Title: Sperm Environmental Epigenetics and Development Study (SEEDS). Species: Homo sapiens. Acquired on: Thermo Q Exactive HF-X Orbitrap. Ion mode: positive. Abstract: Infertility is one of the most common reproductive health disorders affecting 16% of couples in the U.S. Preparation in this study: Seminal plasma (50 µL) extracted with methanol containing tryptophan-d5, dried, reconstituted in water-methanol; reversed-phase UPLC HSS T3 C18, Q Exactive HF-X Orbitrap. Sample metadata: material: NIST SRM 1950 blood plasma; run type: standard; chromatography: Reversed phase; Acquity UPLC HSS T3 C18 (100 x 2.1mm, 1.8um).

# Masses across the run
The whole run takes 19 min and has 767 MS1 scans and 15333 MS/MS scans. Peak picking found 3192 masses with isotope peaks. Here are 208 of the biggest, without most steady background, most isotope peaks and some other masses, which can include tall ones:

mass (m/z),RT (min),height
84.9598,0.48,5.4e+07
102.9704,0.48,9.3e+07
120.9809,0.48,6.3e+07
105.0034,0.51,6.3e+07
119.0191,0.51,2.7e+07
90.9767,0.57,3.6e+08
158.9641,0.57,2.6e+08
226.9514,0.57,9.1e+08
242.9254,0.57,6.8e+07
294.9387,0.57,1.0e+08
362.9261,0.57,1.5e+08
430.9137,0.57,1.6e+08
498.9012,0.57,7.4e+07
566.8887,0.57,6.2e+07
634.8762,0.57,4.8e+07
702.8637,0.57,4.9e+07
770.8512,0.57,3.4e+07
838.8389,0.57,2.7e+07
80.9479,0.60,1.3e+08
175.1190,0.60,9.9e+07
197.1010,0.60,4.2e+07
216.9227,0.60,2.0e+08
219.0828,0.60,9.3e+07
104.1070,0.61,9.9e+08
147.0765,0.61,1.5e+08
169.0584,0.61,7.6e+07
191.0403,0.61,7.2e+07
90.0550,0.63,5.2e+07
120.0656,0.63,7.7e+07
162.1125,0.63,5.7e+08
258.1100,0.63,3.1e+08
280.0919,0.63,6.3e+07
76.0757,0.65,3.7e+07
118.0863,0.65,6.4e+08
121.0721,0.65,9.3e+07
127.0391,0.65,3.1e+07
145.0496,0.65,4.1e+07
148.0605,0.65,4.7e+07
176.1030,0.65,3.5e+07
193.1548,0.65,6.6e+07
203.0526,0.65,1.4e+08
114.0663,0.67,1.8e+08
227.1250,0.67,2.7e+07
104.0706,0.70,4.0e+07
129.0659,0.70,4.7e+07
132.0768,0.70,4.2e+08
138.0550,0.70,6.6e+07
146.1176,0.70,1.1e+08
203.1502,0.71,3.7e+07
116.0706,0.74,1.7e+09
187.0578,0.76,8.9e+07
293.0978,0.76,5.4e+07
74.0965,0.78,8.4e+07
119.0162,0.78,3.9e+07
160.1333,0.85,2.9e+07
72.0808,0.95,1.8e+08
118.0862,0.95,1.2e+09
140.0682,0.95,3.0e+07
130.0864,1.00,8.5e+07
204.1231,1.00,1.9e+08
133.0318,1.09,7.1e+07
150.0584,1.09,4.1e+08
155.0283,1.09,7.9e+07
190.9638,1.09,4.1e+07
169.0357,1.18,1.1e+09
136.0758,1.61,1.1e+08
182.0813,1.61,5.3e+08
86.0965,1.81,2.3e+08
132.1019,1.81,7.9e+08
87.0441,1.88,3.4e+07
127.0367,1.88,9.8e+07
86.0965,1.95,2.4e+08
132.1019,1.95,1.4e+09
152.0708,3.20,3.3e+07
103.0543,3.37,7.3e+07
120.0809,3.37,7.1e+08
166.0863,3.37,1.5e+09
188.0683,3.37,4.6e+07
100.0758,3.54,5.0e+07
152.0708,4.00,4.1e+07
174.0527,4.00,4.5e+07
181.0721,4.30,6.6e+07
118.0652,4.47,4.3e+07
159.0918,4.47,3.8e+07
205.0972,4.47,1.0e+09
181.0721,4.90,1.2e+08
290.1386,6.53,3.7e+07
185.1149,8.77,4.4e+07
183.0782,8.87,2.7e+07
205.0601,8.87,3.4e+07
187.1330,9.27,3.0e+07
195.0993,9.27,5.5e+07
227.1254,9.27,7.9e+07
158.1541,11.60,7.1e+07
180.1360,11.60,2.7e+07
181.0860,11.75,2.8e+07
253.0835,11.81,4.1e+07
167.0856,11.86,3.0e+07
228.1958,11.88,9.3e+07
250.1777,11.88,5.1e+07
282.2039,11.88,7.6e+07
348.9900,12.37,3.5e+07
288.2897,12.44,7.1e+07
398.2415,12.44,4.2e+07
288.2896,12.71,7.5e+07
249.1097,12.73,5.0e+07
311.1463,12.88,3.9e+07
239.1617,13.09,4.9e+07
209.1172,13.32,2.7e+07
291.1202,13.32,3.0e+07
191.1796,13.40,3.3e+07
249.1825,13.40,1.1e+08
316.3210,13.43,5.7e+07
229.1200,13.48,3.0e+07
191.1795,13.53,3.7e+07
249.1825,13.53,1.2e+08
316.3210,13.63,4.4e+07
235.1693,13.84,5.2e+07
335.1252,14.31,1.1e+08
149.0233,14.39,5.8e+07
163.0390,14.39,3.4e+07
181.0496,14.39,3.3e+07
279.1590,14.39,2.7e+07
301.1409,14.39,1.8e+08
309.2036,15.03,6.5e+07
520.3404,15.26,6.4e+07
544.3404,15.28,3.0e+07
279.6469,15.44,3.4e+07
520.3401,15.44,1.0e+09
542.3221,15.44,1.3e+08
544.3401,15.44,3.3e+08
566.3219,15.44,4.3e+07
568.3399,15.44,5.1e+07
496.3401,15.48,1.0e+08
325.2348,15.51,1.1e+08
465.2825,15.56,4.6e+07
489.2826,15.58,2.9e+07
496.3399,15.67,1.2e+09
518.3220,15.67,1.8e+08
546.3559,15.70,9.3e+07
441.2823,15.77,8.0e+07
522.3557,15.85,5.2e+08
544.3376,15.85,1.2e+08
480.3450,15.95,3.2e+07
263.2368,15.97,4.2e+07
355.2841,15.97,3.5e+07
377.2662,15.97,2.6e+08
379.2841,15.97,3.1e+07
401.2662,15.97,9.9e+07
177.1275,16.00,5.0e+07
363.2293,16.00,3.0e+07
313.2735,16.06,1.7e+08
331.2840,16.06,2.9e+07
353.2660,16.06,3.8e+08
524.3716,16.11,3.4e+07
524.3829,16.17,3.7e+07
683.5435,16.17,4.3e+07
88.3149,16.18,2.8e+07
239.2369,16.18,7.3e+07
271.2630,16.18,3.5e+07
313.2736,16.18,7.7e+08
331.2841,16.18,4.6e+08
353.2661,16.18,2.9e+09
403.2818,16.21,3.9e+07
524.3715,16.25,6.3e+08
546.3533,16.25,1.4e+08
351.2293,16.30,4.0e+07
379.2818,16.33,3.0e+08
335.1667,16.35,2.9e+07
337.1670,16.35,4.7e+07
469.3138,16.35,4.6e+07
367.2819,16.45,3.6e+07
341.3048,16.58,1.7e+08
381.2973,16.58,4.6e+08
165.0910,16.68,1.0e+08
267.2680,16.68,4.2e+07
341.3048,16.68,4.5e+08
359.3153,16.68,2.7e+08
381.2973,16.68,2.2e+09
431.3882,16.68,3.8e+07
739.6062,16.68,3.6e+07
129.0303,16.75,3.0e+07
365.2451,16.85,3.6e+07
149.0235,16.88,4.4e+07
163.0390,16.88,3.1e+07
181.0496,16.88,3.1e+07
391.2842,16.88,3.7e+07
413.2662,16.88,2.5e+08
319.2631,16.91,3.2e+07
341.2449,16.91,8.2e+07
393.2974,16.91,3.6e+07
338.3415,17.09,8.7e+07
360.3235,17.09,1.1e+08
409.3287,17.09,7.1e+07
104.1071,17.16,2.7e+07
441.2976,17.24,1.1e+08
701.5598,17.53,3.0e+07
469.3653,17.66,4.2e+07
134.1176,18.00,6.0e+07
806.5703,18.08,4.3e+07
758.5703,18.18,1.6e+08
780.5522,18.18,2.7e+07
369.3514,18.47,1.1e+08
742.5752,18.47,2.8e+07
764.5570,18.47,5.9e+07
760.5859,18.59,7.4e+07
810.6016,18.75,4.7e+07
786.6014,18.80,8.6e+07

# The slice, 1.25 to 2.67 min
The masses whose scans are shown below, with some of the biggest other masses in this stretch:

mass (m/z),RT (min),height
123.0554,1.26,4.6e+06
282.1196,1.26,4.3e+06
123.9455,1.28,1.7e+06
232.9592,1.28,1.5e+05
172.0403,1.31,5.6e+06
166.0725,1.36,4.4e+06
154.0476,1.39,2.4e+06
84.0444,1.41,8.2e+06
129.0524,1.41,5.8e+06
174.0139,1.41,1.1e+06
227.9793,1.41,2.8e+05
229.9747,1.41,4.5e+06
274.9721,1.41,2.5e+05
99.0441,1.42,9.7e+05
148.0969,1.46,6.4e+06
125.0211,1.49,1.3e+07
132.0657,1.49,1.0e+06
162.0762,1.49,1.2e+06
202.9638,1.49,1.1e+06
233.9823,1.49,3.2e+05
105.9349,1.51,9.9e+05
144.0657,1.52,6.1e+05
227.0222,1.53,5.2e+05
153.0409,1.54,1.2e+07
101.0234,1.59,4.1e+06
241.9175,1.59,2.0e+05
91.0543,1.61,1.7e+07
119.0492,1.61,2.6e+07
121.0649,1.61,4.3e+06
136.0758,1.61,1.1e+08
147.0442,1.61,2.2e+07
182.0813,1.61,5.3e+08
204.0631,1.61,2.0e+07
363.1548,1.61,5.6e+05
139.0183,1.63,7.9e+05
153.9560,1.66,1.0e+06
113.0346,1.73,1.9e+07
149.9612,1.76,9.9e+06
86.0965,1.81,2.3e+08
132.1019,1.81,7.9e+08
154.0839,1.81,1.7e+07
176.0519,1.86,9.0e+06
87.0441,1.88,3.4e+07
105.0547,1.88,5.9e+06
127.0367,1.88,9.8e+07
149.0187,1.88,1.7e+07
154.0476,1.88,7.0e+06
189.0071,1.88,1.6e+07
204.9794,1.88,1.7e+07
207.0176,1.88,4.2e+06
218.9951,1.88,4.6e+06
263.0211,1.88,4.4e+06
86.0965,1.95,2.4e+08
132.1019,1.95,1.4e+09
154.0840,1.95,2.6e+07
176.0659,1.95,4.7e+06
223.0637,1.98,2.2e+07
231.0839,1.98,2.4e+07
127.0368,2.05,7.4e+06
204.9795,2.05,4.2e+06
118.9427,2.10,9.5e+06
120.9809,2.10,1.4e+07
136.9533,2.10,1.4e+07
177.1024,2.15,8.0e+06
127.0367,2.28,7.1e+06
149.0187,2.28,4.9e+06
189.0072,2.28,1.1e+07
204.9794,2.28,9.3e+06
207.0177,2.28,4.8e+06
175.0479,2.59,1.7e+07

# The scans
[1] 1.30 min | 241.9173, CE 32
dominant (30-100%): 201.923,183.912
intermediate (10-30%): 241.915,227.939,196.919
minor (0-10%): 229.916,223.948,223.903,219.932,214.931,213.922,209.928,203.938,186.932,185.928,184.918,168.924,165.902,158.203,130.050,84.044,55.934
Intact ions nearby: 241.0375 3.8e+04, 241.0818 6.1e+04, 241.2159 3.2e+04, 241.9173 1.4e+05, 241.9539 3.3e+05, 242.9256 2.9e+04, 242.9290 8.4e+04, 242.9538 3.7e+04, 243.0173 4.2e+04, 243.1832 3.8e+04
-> Likely inorganic or metal-containing ion. (p = 0.80) The spectrum may be mixed.

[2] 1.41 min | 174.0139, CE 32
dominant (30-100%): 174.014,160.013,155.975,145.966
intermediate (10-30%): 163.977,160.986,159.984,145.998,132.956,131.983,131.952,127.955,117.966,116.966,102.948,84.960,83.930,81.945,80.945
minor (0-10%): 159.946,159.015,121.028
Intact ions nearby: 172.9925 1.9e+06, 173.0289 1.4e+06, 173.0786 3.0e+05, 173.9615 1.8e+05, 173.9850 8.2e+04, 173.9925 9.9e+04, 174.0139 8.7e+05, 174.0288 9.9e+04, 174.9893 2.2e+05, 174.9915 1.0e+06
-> Likely inorganic or metal-containing ion. (p = 0.80)

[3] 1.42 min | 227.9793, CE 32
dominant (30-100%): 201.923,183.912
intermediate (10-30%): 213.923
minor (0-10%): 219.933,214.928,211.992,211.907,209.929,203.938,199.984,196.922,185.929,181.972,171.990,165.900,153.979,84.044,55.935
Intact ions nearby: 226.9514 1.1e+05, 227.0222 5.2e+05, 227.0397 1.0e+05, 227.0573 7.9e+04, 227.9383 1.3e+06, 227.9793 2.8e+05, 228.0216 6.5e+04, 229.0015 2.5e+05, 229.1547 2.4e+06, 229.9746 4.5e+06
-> Likely inorganic or metal-containing ion. (p = 0.80) The spectrum may be mixed.

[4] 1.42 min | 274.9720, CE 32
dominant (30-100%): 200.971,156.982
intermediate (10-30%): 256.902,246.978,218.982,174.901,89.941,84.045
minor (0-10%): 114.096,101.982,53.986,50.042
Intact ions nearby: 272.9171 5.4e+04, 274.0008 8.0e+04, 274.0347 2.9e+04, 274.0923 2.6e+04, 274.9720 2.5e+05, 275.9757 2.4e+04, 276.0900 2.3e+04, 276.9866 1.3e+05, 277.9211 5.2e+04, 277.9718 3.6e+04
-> Likely inorganic or metal-containing ion. (p = 0.80)

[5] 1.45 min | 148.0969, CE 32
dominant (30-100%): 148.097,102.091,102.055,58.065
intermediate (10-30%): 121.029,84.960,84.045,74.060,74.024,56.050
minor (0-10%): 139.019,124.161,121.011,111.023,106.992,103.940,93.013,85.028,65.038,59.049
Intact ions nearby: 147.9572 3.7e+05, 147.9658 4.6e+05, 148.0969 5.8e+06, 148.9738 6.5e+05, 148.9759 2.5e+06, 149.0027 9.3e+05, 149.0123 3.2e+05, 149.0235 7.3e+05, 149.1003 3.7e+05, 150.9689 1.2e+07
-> Ion formula C6H14NO3+; adduct and structure open. (p = 1.00).
Peak assignments:
- 56.050 = C3H6N+ loss of C3H8O3
- 58.065 = C3H8N+ loss of C3H6O3
- 59.049 = C3H7O+ loss of C3H7NO2
- 74.024 = C2H4NO2+ loss of C4H10O
- 74.060 = C3H8NO+ loss of C3H6O2
- 84.045 = C4H6NO+
- 102.055 = C4H8NO2+ loss of C2H6O
- 102.091 = C5H12NO+ loss of CH2O2
- 148.097 = C6H14NO3+ precursor

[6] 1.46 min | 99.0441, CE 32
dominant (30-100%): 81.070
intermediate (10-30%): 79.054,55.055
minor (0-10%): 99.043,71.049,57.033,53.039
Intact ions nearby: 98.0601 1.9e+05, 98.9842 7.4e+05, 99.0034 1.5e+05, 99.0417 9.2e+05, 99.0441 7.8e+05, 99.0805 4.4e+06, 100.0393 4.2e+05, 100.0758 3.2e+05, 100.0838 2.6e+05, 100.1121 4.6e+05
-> Likely formula C5H6O2 ([M+H]+, ion C5H7O2+). Some main peaks are unassigned, so the spectrum may be mixed. The spectrum may be mixed.

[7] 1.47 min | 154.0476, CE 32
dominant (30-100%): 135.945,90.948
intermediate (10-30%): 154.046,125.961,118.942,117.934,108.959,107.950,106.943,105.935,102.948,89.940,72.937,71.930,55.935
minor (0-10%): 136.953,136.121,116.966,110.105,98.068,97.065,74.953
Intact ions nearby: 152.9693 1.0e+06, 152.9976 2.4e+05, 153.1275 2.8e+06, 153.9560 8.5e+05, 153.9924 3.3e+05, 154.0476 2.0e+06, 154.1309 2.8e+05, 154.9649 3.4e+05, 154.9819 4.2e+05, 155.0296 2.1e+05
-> Ion formula C5H9NNaO3+; adduct and structure open. This ion alone may not settle the call. Some main peaks are unassigned, so the spectrum may be mixed. The spectrum may be mixed.

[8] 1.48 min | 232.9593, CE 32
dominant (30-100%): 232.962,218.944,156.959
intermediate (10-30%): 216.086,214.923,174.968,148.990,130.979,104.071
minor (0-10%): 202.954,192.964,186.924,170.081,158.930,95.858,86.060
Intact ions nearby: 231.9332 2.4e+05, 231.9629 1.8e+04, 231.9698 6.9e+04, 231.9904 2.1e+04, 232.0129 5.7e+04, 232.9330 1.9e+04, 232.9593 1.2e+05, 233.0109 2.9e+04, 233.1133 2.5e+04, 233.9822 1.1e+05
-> Likely inorganic or metal-containing ion. (p = 0.80) The spectrum may be mixed.

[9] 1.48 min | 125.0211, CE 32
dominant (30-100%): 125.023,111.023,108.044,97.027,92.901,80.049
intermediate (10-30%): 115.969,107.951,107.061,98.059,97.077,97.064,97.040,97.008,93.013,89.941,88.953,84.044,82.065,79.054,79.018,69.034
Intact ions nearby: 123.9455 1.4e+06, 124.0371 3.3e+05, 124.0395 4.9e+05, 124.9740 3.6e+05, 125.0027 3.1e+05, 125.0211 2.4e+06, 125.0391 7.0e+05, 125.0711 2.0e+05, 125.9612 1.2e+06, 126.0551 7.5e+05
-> Losses from the precursor: CO to 97.027. Low-mass fragments fit 69.034 C4H5O+.

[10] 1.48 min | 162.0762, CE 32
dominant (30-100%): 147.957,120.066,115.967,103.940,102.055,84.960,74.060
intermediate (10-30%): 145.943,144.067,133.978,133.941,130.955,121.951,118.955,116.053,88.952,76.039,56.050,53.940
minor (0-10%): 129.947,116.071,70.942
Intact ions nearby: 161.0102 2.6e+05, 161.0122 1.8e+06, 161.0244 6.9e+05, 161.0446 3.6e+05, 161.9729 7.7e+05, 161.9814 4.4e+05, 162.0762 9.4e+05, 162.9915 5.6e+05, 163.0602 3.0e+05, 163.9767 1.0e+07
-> Likely formula C6H11NO4 ([M+H]+, ion C6H12NO4+). Some main peaks are unassigned, so the spectrum may be mixed. The spectrum may be mixed.

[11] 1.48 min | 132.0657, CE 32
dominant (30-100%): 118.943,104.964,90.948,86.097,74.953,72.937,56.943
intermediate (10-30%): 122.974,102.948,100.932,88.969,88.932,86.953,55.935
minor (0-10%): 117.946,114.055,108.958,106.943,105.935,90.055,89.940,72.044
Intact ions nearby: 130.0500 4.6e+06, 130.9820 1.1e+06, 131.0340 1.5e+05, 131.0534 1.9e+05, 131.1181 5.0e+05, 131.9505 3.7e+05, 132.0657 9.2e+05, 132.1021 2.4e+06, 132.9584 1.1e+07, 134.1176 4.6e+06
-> Likely inorganic or metal-containing ion. (p = 0.80) The spectrum may be mixed.

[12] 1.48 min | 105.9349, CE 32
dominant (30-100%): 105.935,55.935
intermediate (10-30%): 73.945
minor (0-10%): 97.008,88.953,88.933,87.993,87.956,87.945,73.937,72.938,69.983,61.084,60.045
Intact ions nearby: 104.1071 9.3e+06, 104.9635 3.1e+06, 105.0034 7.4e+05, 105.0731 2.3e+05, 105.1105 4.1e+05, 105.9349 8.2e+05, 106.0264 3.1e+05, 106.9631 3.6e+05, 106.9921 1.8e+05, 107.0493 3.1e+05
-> Likely inorganic or metal-containing ion. (p = 0.80)

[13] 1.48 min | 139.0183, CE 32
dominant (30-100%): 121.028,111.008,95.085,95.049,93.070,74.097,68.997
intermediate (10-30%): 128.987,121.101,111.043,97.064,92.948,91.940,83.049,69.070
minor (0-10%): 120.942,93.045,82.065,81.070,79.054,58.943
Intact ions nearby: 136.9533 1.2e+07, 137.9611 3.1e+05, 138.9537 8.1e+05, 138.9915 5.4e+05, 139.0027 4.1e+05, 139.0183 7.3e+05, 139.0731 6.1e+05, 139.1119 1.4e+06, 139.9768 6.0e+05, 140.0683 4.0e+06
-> Not annotated. The spectrum may be mixed.

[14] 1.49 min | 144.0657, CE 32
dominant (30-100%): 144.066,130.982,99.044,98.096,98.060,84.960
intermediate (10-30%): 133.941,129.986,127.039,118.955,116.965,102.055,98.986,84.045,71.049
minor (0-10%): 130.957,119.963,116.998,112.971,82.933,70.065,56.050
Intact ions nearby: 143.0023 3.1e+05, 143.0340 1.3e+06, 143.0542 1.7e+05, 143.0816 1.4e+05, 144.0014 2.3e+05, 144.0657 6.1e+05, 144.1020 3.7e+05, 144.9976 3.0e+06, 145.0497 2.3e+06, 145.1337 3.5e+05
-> Ion formula C6H10NO3+; adduct and structure open. A better scan would help confirm this. The spectrum may be mixed.

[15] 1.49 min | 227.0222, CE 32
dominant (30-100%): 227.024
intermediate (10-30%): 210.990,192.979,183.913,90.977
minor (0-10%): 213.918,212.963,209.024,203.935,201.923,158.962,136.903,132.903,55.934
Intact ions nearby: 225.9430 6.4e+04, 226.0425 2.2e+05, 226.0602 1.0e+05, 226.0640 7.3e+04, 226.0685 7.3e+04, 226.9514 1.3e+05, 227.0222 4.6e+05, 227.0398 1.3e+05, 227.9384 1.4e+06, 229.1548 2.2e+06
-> Likely inorganic or metal-containing ion. (p = 0.80)

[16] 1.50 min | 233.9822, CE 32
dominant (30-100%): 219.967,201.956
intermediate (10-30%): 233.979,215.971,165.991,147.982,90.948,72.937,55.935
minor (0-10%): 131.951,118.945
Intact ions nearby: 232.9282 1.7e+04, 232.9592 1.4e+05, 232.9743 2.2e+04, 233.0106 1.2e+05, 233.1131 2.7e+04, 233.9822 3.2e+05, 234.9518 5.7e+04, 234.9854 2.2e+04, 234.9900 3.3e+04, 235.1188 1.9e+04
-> Likely inorganic or metal-containing ion. (p = 0.80)

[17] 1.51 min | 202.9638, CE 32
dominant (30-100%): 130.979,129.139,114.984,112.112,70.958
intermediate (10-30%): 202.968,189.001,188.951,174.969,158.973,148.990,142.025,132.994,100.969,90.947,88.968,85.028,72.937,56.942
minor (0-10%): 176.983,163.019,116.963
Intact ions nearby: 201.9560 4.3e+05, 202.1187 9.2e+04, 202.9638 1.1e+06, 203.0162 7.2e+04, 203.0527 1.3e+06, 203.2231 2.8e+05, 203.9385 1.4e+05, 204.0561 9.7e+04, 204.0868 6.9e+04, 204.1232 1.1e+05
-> Likely inorganic or metal-containing ion. (p = 0.80) The spectrum may be mixed.

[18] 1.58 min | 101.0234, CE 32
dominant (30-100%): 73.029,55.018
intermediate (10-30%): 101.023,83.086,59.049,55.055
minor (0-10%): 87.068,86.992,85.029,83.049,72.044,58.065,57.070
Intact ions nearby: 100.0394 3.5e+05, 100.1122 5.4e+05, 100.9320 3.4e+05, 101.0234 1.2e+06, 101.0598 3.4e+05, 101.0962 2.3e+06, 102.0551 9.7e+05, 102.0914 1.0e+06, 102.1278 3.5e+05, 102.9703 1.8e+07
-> Ion formula C4H5O3+; adduct and structure open. (p = 1.00).
Peak assignments:
- 55.018 = C3H3O+ loss of CH2O2
- 73.029 = C3H5O2+ loss of CO
- 101.023 = C4H5O3+ precursor

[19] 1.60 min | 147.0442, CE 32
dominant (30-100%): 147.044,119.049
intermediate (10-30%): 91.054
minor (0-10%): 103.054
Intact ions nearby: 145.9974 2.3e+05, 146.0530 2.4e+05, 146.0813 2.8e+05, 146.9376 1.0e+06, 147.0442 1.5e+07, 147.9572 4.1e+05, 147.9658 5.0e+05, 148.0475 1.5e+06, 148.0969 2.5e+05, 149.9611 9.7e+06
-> Ion formula C9H7O2+; adduct and structure open. Possibly formed in the source. (p = 1.00).
Peak assignments:
- 91.054 = C7H7+ loss of C2O2
- 103.054 = C8H7+ loss of CO2
- 119.049 = C8H7O+ loss of CO
- 147.044 = C9H7O2+ precursor

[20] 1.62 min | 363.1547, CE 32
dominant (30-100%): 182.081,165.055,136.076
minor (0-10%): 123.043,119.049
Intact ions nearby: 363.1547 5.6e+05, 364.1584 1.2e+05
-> Ion formula C18H23N2O6+; adduct and structure open. (p = 1.00).
Peak assignments:
- 119.049 = C8H7O+
- 123.043 = C7H7O2+
- 136.076 = C8H10NO+
- 165.055 = C9H9O3+ loss of C9H14N2O3
- 182.081 = C9H12NO3+ loss of C9H11NO3

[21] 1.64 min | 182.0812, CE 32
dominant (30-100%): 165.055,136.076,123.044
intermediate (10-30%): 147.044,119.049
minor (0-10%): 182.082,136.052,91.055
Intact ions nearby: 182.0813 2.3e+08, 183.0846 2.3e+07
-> Neutral formula C9H11NO3 ([M+H]+); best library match Tyrosine, SMILES NC(Cc1ccc(O)cc1)C(=O)O.
Peak assignments:
- 91.055 = C7H7+ loss of C2H5NO3
- 119.049 = C8H7O+ loss of CH5NO2
- 123.044 = C7H7O2+ loss of C2H5NO
- 136.076 = C8H10NO+ loss of CH2O2
- 147.044 = C9H7O2+ loss of H2O + NH3
- 165.055 = C9H9O3+ loss of NH3
- 182.082 = C9H12NO3+ precursor

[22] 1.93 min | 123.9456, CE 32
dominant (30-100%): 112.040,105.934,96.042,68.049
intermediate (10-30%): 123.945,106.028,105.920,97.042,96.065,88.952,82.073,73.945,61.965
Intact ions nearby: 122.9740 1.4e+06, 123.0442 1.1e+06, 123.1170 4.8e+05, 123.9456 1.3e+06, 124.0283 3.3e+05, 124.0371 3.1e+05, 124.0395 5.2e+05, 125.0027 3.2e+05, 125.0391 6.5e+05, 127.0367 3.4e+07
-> Reads as iron adduct ion (FeH4O4+). A better scan would help confirm this. (p = 0.94) The spectrum may be mixed.

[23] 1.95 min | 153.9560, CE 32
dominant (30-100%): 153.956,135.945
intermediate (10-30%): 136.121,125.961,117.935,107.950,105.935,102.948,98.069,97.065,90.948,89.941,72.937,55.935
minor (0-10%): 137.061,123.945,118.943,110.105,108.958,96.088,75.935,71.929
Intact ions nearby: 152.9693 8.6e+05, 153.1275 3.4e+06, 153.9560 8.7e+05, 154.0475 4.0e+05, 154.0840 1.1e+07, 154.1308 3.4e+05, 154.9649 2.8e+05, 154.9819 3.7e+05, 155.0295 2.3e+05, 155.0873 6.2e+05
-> Likely inorganic or metal-containing ion. (p = 0.80) The spectrum may be mixed.

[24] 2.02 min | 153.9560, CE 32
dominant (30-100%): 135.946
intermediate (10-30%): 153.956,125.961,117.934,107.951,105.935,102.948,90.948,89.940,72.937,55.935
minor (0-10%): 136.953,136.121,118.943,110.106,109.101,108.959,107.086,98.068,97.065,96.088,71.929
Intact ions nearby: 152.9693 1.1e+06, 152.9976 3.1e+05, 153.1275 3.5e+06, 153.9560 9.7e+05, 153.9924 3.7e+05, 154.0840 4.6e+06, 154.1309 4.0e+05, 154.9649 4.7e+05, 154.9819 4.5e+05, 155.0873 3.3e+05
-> Likely inorganic or metal-containing ion. (p = 0.80) The spectrum may be mixed.

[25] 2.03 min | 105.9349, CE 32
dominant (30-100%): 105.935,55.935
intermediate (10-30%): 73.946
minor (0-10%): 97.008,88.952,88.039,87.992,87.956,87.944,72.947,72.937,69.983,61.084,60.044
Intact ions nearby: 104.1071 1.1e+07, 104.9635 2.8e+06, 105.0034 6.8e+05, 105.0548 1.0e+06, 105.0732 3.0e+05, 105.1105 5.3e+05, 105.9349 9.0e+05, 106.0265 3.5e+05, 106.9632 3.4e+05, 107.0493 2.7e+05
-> Likely inorganic or metal-containing ion. (p = 0.80)

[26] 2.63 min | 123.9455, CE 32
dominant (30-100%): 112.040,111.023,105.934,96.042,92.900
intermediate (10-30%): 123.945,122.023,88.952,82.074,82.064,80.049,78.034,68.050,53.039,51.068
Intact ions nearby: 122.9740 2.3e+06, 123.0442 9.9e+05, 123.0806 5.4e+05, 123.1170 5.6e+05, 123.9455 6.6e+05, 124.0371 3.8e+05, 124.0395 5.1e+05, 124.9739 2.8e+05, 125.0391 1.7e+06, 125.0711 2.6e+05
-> Reads as iron adduct ion (FeH4O4+). A better scan would help confirm this. (p = 0.94) The spectrum may be mixed.

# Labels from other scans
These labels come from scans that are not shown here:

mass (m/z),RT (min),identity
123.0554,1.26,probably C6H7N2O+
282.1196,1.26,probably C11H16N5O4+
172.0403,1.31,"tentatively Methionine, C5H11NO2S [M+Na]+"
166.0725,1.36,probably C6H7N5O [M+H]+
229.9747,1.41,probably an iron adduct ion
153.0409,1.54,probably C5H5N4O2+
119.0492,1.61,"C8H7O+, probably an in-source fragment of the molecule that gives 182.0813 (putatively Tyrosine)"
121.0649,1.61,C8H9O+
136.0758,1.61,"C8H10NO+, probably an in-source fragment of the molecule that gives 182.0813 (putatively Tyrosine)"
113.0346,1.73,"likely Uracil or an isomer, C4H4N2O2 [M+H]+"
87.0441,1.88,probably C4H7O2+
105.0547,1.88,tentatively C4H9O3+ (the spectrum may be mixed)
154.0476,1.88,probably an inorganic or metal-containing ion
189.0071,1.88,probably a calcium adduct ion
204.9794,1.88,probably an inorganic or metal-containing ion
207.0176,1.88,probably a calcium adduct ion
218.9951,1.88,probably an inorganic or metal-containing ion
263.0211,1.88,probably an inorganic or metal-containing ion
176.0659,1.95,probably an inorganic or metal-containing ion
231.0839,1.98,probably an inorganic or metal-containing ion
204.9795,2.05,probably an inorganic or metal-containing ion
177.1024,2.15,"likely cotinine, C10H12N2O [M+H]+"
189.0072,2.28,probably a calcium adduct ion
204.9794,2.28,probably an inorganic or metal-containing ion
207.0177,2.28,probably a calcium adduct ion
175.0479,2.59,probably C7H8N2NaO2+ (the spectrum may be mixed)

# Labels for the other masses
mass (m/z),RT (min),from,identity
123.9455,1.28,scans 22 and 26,probably an iron adduct ion
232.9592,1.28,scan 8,probably an inorganic or metal-containing ion
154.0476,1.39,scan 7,probably C5H9NNaO3+ (the spectrum may be mixed)
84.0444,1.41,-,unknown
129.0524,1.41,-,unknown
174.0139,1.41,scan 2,probably an inorganic or metal-containing ion
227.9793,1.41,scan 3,probably an inorganic or metal-containing ion
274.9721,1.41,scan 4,probably an inorganic or metal-containing ion
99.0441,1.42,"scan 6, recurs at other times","probably C5H6O2 [M+H]+ (the spectrum may be mixed) (perhaps background, or a peak's tail)"
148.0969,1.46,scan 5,C6H14NO3+
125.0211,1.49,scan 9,unknown
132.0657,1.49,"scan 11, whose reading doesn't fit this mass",unknown
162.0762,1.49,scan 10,probably C6H11NO4 [M+H]+ (the spectrum may be mixed)
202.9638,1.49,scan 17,probably an inorganic or metal-containing ion
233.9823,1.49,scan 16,probably an inorganic or metal-containing ion
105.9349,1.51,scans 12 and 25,probably an inorganic or metal-containing ion
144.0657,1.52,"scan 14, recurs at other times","probably C6H10NO3+ (the spectrum may be mixed) (perhaps background, or a peak's tail)"
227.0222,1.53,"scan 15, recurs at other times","probably an inorganic or metal-containing ion (perhaps background, or a peak's tail)"
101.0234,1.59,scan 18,C4H5O3+
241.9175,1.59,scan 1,probably an inorganic or metal-containing ion
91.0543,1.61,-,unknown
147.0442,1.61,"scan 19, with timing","C9H7O2+, probably an in-source fragment of the molecule that gives 182.0813 (putatively Tyrosine)"
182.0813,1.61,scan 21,"putatively Tyrosine, C9H11NO3 [M+H]+"
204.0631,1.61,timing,probably [M+Na]+ of the molecule that gives 182.0813 (putatively Tyrosine)
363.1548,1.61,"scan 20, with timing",probably [2M+H]+ of the molecule that gives 182.0813 (putatively Tyrosine)
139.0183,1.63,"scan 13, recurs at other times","unknown (perhaps background, or a peak's tail)"
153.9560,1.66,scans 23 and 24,probably an inorganic or metal-containing ion
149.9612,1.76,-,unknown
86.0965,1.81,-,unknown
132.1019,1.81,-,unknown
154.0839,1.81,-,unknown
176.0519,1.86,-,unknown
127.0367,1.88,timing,probably [M+Na]+ of the molecule that gives 105.0547 (tentatively C4H8O3)
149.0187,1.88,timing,probably [M+2Na-H]+ of the molecule that gives 105.0547 (tentatively C4H8O3)
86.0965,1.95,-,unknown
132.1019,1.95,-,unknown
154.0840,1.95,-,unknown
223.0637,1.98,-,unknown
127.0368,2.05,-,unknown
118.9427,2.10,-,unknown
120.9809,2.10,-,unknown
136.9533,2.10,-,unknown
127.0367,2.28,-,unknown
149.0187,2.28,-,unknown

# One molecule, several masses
- At 1.61 min, 6 masses probably come from one molecule, putatively Tyrosine (C9H11NO3): 182.0813 [M+H]+, 204.0631 [M+Na]+, 363.1548 [2M+H]+, 119.0492 fragment, 136.0758 fragment and 147.0442 fragment.
- At 1.88 min, 3 masses probably come from one molecule, C4H8O3: 105.0547 [M+H]+, 127.0367 [M+Na]+ and 149.0187 [M+2Na-H]+.